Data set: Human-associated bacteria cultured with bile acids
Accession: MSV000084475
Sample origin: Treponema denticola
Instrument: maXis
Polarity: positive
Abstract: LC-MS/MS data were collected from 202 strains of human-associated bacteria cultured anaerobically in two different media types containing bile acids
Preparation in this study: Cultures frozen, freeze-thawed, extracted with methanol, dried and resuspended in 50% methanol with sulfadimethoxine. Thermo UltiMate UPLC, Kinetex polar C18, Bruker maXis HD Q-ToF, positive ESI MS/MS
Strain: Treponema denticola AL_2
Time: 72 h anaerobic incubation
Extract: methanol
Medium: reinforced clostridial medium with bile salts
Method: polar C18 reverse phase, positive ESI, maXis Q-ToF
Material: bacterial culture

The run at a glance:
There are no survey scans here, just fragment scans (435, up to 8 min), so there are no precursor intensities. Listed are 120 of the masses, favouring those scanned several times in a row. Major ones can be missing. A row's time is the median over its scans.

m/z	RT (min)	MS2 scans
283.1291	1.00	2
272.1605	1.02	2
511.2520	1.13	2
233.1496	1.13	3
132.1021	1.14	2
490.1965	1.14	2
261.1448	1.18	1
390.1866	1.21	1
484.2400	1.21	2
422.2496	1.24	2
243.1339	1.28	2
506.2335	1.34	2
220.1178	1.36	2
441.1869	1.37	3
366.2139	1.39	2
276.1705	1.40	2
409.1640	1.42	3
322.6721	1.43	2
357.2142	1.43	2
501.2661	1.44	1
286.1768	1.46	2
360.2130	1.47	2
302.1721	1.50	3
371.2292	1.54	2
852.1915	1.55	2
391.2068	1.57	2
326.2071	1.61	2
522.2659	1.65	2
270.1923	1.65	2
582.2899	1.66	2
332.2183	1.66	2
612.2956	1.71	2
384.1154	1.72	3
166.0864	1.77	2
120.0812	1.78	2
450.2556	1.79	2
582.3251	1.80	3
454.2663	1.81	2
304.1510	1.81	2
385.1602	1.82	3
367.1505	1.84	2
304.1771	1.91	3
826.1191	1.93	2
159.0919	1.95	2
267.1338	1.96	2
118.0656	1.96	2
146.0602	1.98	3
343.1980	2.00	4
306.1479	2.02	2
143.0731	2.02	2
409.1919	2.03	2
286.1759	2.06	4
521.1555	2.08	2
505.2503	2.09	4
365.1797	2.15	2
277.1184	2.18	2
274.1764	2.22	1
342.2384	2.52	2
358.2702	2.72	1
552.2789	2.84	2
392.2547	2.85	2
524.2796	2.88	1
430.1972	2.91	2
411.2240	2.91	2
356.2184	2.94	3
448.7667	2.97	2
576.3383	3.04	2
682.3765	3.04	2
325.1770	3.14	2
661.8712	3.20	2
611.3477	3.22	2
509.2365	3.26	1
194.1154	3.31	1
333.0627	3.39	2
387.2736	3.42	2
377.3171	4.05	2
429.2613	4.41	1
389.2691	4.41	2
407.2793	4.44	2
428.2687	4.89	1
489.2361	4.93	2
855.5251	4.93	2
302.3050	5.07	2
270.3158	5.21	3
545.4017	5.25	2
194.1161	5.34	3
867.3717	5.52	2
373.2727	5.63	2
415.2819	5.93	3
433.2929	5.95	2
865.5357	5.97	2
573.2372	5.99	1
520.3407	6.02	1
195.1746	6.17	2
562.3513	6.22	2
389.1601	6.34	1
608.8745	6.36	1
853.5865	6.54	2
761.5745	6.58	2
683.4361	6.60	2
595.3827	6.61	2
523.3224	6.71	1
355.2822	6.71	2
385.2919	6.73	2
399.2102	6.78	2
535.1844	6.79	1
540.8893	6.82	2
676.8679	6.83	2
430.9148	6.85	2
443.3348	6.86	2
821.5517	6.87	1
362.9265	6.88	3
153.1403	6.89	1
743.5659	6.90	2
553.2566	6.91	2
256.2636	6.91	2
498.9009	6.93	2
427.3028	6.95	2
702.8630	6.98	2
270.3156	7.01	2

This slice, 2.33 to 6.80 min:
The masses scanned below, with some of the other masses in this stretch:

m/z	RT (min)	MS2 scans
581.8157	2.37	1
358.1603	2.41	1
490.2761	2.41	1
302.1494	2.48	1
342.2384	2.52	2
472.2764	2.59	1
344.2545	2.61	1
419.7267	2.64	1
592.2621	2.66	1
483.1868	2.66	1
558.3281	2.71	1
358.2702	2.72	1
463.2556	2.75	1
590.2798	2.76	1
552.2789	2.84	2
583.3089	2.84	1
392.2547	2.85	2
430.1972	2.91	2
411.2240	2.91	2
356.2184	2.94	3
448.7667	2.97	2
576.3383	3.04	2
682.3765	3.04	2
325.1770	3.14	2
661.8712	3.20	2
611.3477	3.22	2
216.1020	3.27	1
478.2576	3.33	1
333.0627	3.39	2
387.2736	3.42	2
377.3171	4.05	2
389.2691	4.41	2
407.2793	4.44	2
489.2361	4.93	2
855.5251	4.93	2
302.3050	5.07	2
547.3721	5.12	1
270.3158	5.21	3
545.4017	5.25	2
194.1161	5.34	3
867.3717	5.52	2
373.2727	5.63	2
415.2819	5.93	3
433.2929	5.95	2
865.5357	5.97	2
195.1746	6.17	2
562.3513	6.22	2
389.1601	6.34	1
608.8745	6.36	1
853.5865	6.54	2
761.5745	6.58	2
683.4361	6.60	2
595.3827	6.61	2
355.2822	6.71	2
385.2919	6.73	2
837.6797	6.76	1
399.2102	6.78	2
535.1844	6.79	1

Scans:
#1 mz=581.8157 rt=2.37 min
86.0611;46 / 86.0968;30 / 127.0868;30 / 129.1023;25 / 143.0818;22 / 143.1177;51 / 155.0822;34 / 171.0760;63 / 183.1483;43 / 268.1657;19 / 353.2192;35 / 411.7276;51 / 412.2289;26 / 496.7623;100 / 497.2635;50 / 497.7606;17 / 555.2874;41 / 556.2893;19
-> By mass alone: 143.0818 C6H11N2O2+, 86.0968 C5H12N+, 86.0611 C4H8NO+. Often a marker: 86.0968 (leucine or isoleucine immonium); isomers are possible. No formula scored well. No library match.

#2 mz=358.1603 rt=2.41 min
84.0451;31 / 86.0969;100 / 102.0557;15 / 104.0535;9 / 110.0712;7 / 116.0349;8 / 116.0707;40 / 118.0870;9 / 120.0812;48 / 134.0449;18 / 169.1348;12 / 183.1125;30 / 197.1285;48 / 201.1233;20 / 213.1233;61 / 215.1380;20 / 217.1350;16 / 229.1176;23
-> Ion formula probably C15H24N3O7+. The call may need more than this one scan.
Assigned peaks: 84.0451 = C4H6NO+; 86.0969 = C5H12N+; 102.0557 = C4H8NO2+; 110.0712 = C5H8N3+; 116.0349 = C4H6NO3+; 116.0707 = C5H10NO2+; 118.0870 = C5H12NO2+; 120.0812 = C8H10N+; 134.0449 = C4H8NO4+; 169.1348 = C9H17N2O+; 183.1125 = C9H15N2O2+; 197.1285 = C10H17N2O2+; 201.1233 = C9H17N2O3+; 213.1233 = C10H17N2O3+; 217.1350 = C13H17N2O+; 229.1176 = C10H17N2O4+

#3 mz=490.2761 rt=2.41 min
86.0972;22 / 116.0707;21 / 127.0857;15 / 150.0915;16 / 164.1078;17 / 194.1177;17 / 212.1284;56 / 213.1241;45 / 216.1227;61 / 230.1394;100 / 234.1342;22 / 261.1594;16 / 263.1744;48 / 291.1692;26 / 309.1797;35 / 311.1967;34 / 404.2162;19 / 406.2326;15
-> Likely formula C22H39N3O9 ([M+H]+, ion C22H40N3O9+).
Assigned peaks: 86.0972 = C5H12N+; 116.0707 = C5H10NO2+; 150.0915 = C9H12NO+; 164.1078 = C10H14NO+; 194.1177 = C11H16NO2+; 212.1284 = C11H18NO3+; 213.1241 = C10H17N2O3+; 216.1227 = C10H18NO4+; 230.1394 = C11H20NO4+; 234.1342 = C10H20NO5+; 261.1594 = C15H21N2O2+; 311.1967 = C16H27N2O4+; 404.2162 = C18H32N2O8+•

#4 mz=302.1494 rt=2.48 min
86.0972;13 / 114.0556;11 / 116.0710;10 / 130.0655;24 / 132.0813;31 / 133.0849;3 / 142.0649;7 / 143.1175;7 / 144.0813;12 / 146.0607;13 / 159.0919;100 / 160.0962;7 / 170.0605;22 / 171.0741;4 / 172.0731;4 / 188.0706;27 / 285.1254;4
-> [M+H]+ of C16H19N3O3; probably trp-pro, NC(Cc1c[nH]c2ccccc12)C(=O)N1CCCC1C(=O)O or a near isomer. Likely class: Carboxylic acids and derivatives.
Assigned peaks: 86.0972 = C5H12N+; 114.0556 = C5H8NO2+; 116.0710 = C5H10NO2+; 130.0655 = C9H8N+; 132.0813 = C9H10N+; 142.0649 = C10H8N+; 143.1175 = C7H15N2O+; 144.0813 = C10H10N+; 146.0607 = C9H8NO+; 159.0919 = C10H11N2+; 170.0605 = C11H8NO+; 188.0706 = C11H10NO2+; 285.1254 = C16H17N2O3+ loss of NH3

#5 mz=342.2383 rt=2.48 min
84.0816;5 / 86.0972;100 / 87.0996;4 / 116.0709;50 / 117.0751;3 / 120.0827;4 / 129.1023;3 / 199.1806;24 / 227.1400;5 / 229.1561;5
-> Tentatively Ile-Ile-Pro, CCC(C)C(N)C(=O)NC(C(=O)N1CCCC1C(=O)O)C(C)CC or a related isomer (C17H31N3O4, [M+H]+).
Assigned peaks: 84.0816 = C5H10N+; 86.0972 = C5H12N+; 116.0709 = C5H10NO2+; 199.1806 = C11H23N2O+; 227.1400 = C11H19N2O3+; 229.1561 = C11H21N2O3+
Possible structures for C17H31N3O4 [M+H]+ (probability): Ile-Ile-Pro, CCC(C)C(N)C(=O)NC(C(=O)N1CCCC1C(=O)O)C(C)CC, p=17%; Ile-Leu-Pro, CCC(C)C(N)C(=O)NC(CC(C)C)C(=O)N1CCCC1C(=O)O, p=8%; Leu-Ile-Pro, CCC(C)C(NC(=O)C(N)CC(C)C)C(=O)N1CCCC1C(=O)O, p=5%; Leu-Leu-Pro, CC(C)CC(N)C(=O)NC(CC(C)C)C(=O)N1CCCC1C(=O)O, p=5%; other, p=65%

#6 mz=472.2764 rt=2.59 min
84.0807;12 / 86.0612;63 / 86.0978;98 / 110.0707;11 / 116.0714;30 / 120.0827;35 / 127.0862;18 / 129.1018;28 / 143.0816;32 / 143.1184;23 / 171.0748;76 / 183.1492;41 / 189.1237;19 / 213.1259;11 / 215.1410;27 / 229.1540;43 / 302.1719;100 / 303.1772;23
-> Likely formula C21H37N5O7 ([M+H]+, ion C21H38N5O7+). A better scan would help confirm this.
Assigned peaks: 84.0807 = C5H10N+; 86.0612 = C4H8NO+; 110.0707 = C5H8N3+; 116.0714 = C5H10NO2+; 127.0862 = C6H11N2O+; 129.1018 = C6H13N2O+; 143.0816 = C6H11N2O2+; 143.1184 = C7H15N2O+; 171.0748 = C5H9N5O2+•; 183.1492 = C10H19N2O+; 189.1237 = C8H17N2O3+; 213.1259 = C13H15N3+•; 215.1410 = C13H17N3+•; 302.1719 = C13H24N3O5+

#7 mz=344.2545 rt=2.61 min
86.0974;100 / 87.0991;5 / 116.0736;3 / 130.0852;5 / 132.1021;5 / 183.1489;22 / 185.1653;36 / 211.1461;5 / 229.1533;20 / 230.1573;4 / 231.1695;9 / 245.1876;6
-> Tentatively Leu-Val-Ile, CCC(C)C(NC(=O)C(NC(=O)C(N)CC(C)C)C(C)C)C(=O)O or a related isomer (C17H33N3O4, [M+H]+).
Assigned peaks: 86.0974 = C5H12N+; 132.1021 = C6H14NO2+; 183.1489 = C10H19N2O+; 185.1653 = C10H21N2O+; 245.1876 = C12H25N2O3+ loss of C5H9NO

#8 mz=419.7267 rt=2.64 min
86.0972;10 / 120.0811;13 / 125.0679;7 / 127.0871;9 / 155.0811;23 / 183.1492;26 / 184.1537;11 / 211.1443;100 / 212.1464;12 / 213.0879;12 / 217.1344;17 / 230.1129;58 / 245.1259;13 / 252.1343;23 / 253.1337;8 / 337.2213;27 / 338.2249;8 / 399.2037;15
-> By mass alone: 127.0871 C6H11N2O+, 120.0811 C8H10N+, 86.0972 C5H12N+. No formula scored well. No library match.

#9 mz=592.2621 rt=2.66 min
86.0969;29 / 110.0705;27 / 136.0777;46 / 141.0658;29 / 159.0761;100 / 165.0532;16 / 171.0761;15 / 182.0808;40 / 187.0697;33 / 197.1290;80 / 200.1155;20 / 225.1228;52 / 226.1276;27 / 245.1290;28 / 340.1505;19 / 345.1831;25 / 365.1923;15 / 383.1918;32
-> By mass alone: 171.0761 C7H11N2O3+, 159.0761 C6H11N2O3+, 141.0658 C6H9N2O2+, 86.0969 C5H12N+. Often a marker: 86.0969 (leucine or isoleucine immonium); isomers are possible. No formula scored well. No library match.

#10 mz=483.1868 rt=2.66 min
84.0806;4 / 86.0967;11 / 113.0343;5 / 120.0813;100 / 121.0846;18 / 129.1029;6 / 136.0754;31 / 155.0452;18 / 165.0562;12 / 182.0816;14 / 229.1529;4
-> By mass alone: 155.0452 C6H7N2O3+, 129.1029 C6H13N2O+, 120.0813 C8H10N+, 86.0967 C5H12N+. Often a marker: 120.0813 (phenylalanine immonium); isomers are possible. No formula scored well. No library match.

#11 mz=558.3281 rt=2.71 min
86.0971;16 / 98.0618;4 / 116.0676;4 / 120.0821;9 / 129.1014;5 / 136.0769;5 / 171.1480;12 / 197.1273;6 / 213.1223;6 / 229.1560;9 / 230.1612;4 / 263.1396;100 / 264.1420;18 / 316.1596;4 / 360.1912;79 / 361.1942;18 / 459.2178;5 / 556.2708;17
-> Likely formula C29H43N5O6 ([M+H]+, ion C29H44N5O6+). Likely class: Polypeptides.
Assigned peaks: 86.0971 = C5H12N+; 120.0821 = C8H10N+; 136.0769 = C8H10NO+; 229.1560 = C11H21N2O3+; 263.1396 = C14H19N2O3+; 360.1912 = C19H26N3O4+
Possible structures for C29H43N5O6 [M+H]+ (probability): CC(C)C(N)C(=O)NC(C(=O)N1CCCC1C(=O)N1CCCC1C(=O)NC(Cc1ccccc1)C(=O)O)C(C)C, p=62%; other, p=38%

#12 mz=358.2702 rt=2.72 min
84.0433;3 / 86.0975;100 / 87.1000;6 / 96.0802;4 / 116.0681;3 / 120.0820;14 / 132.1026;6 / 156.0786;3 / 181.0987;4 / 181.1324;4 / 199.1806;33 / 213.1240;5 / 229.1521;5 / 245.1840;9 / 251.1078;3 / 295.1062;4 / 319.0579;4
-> Tentatively Leu-leu-leu, CC(C)CC(N)C(=O)NC(CC(C)C)C(=O)NC(CC(C)C)C(=O)O or a related isomer (C18H35N3O4, [M+H]+).
Assigned peaks: 86.0975 = C5H12N+; 96.0802 = C6H10N+; 120.0820 = C8H10N+; 132.1026 = C6H14NO2+; 199.1806 = C11H23N2O+; 213.1240 = C10H17N2O3+
Possible structures for C18H35N3O4 [M+H]+ (probability): Leu-leu-leu, CC(C)CC(N)C(=O)NC(CC(C)C)C(=O)NC(CC(C)C)C(=O)O, p=19%; Ile-Ile-Ile, CCC(C)C(N)C(=O)NC(C(=O)NC(C(=O)O)C(C)CC)C(C)CC, p=5%; other, p=76%

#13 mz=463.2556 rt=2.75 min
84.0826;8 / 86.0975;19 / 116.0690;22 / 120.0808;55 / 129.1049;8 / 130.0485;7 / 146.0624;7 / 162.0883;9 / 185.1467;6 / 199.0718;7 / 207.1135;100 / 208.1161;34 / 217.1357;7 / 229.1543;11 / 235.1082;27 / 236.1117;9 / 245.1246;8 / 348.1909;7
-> Ion formula probably C23H35N4O6+.
Assigned peaks: 86.0975 = C5H12N+; 120.0808 = C8H10N+; 162.0883 = C5H12N3O3+; 199.0718 = C8H11N2O4+; 207.1135 = C11H15N2O2+; 229.1543 = C11H21N2O3+; 235.1082 = C12H15N2O3+; 245.1246 = C9H17N4O4+; 348.1909 = C18H26N3O4+
Possible structures for C23H34N4O6 [M+H]+ (probability): CCC(C)C(NC(=O)C(Cc1ccccc1)NC(=O)C(N)CO)C(=O)N1CCCC1C(=O)O (in silico), p=4%; CC(C)CC(NC(=O)C(Cc1ccccc1)NC(=O)C(N)CO)C(=O)N1CCCC1C(=O)O (in silico), p=3%; CC(C)CC(NC(=O)C(CO)NC(=O)C(N)Cc1ccccc1)C(=O)N1CCCC1C(=O)O (in silico), p=3%; other, p=90%

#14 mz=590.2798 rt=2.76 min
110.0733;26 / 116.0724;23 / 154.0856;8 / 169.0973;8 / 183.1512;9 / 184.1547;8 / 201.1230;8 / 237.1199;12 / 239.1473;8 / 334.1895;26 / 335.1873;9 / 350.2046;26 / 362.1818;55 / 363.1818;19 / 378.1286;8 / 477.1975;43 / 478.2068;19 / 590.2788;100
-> Ion formula probably C26H41N5NaO9+. Another ion of the same compound would help confirm this.
Assigned peaks: 154.0856 = C6H10N4O+•; 169.0973 = C8H13N2O2+; 184.1547 = C6H19N5Na+; 201.1230 = C9H17N2O3+; 237.1199 = C7H17N4O5+; 239.1473 = C9H20N4NaO2+; 335.1873 = C19H27O5+; 590.2788 = C26H41N5NaO9+ (precursor)

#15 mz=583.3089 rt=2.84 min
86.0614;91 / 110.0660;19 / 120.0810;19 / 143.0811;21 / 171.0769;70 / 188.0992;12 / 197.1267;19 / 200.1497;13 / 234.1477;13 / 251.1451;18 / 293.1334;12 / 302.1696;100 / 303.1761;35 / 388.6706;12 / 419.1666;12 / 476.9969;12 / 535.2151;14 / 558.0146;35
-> By mass alone: 171.0769 C7H11N2O3+, 143.0811 C6H11N2O2+, 120.0810 C8H10N+. Often a marker: 120.0810 (phenylalanine immonium); isomers are possible. No formula scored well. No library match.

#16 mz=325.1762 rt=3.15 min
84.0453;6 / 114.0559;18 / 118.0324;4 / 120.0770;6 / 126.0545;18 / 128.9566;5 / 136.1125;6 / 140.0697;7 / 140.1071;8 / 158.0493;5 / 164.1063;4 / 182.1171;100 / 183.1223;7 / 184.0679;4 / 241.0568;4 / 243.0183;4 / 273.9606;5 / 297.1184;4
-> Ion formula probably C16H25N2O5+.
Assigned peaks: 84.0453 = C4H6NO+; 114.0559 = C5H8NO2+; 126.0545 = C6H8NO2+; 136.1125 = C9H14N+; 140.1071 = C8H14NO+; 182.1171 = C10H16NO2+
Possible structures for C16H24N2O5 [M+H]+ (probability): O=C1CC(C(=O)O)CN(C2CCC3CNC(C(=O)O)CC3C2)C1, p=14%; CC(C)CC1OC(=O)C2CCCN2C(=O)C2CC(O)CN2C1=O (in silico), p=3%; other, p=83%

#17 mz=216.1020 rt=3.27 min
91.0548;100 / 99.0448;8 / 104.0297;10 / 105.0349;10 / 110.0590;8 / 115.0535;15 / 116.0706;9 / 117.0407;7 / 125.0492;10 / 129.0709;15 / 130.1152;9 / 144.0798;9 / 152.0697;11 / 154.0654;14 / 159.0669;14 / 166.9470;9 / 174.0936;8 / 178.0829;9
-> Likely formula C13H13NO2 ([M+H]+, ion C13H14NO2+).
Assigned peaks: 91.0548 = C7H7+; 99.0448 = C5H7O2+; 116.0706 = C5H10NO2+; 129.0709 = C10H9+ loss of C3H5NO2; 154.0654 = C11H8N+ loss of C2H6O2

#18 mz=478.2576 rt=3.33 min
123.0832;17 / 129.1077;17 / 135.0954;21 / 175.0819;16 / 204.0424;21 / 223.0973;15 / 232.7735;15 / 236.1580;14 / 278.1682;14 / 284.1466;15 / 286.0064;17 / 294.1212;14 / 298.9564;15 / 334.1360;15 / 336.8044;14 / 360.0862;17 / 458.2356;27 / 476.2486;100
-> No formula scored well. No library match.

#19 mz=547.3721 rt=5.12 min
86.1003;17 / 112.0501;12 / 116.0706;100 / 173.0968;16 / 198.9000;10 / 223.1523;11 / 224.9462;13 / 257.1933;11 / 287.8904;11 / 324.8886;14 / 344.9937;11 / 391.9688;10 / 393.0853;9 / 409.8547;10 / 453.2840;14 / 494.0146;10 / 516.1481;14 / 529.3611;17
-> Losses from the precursor: H2O to 529.3611. By mass alone: 116.0706 C5H10NO2+, 112.0501 C4H6N3O+. No formula scored well. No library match.

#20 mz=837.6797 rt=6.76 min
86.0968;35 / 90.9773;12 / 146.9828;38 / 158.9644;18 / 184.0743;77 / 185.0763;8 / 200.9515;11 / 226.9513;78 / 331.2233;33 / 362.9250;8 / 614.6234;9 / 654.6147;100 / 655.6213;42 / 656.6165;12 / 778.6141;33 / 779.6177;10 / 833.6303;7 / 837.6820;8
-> Likely formula C47H95N2O6P ([M+Na]+, ion C47H95N2NaO6P+).
Assigned peaks: 86.0968 = C5H12N+; 146.9828 = C2H5NaO4P+; 778.6141 = C44H86NNaO6P+ loss of C3H9N; 837.6820 = C47H95N2NaO6P+ (precursor)

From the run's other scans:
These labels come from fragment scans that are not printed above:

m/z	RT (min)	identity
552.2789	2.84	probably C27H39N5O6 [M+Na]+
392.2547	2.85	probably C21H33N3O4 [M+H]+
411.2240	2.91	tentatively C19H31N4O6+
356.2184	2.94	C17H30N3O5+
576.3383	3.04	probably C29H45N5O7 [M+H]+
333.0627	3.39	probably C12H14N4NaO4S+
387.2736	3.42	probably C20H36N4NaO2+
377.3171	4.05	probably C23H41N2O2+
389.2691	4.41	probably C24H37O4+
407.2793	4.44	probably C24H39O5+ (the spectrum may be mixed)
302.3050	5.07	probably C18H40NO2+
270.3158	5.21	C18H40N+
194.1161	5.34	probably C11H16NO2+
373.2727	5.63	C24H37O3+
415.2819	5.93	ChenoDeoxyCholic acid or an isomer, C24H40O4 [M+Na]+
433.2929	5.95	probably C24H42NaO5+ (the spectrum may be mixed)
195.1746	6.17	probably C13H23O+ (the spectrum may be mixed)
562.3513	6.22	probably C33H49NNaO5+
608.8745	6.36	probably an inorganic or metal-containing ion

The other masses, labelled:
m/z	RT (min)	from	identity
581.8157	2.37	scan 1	unassigned
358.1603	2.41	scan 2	tentatively C15H24N3O7+
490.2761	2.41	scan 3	probably C22H39N3O9 [M+H]+
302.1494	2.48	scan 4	likely trp-pro or an isomer, C16H19N3O3 [M+H]+
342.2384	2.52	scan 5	tentatively Ile-Ile-Pro or an isomer, C17H31N3O4 [M+H]+
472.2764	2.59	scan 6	probably C21H37N5O7 [M+H]+
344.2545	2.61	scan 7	tentatively Leu-Val-Ile or an isomer, C17H33N3O4 [M+H]+
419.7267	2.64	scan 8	unassigned
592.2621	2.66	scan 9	unassigned
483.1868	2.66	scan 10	unassigned
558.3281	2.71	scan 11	probably C29H43N5O6 [M+H]+
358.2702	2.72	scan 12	tentatively Leu-leu-leu or an isomer, C18H35N3O4 [M+H]+
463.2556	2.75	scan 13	tentatively C23H35N4O6+
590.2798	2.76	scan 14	tentatively C26H41N5NaO9+
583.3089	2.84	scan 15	unassigned
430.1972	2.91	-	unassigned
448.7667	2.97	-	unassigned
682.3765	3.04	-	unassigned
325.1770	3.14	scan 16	tentatively C16H25N2O5+
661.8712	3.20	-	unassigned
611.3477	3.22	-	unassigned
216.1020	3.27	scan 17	probably C13H13NO2 [M+H]+
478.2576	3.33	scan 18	unassigned
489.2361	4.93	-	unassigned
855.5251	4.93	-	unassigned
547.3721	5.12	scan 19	unassigned
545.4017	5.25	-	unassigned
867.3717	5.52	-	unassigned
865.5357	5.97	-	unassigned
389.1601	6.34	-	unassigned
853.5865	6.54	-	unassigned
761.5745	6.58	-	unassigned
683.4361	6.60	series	probably an ethoxylated polymer, in a series 44.026 Da apart in neutral mass
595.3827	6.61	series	probably an ethoxylated polymer, in a series 44.026 Da apart in neutral mass
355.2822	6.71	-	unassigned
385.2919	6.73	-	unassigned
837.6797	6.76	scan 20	probably C47H95N2O6P [M+Na]+
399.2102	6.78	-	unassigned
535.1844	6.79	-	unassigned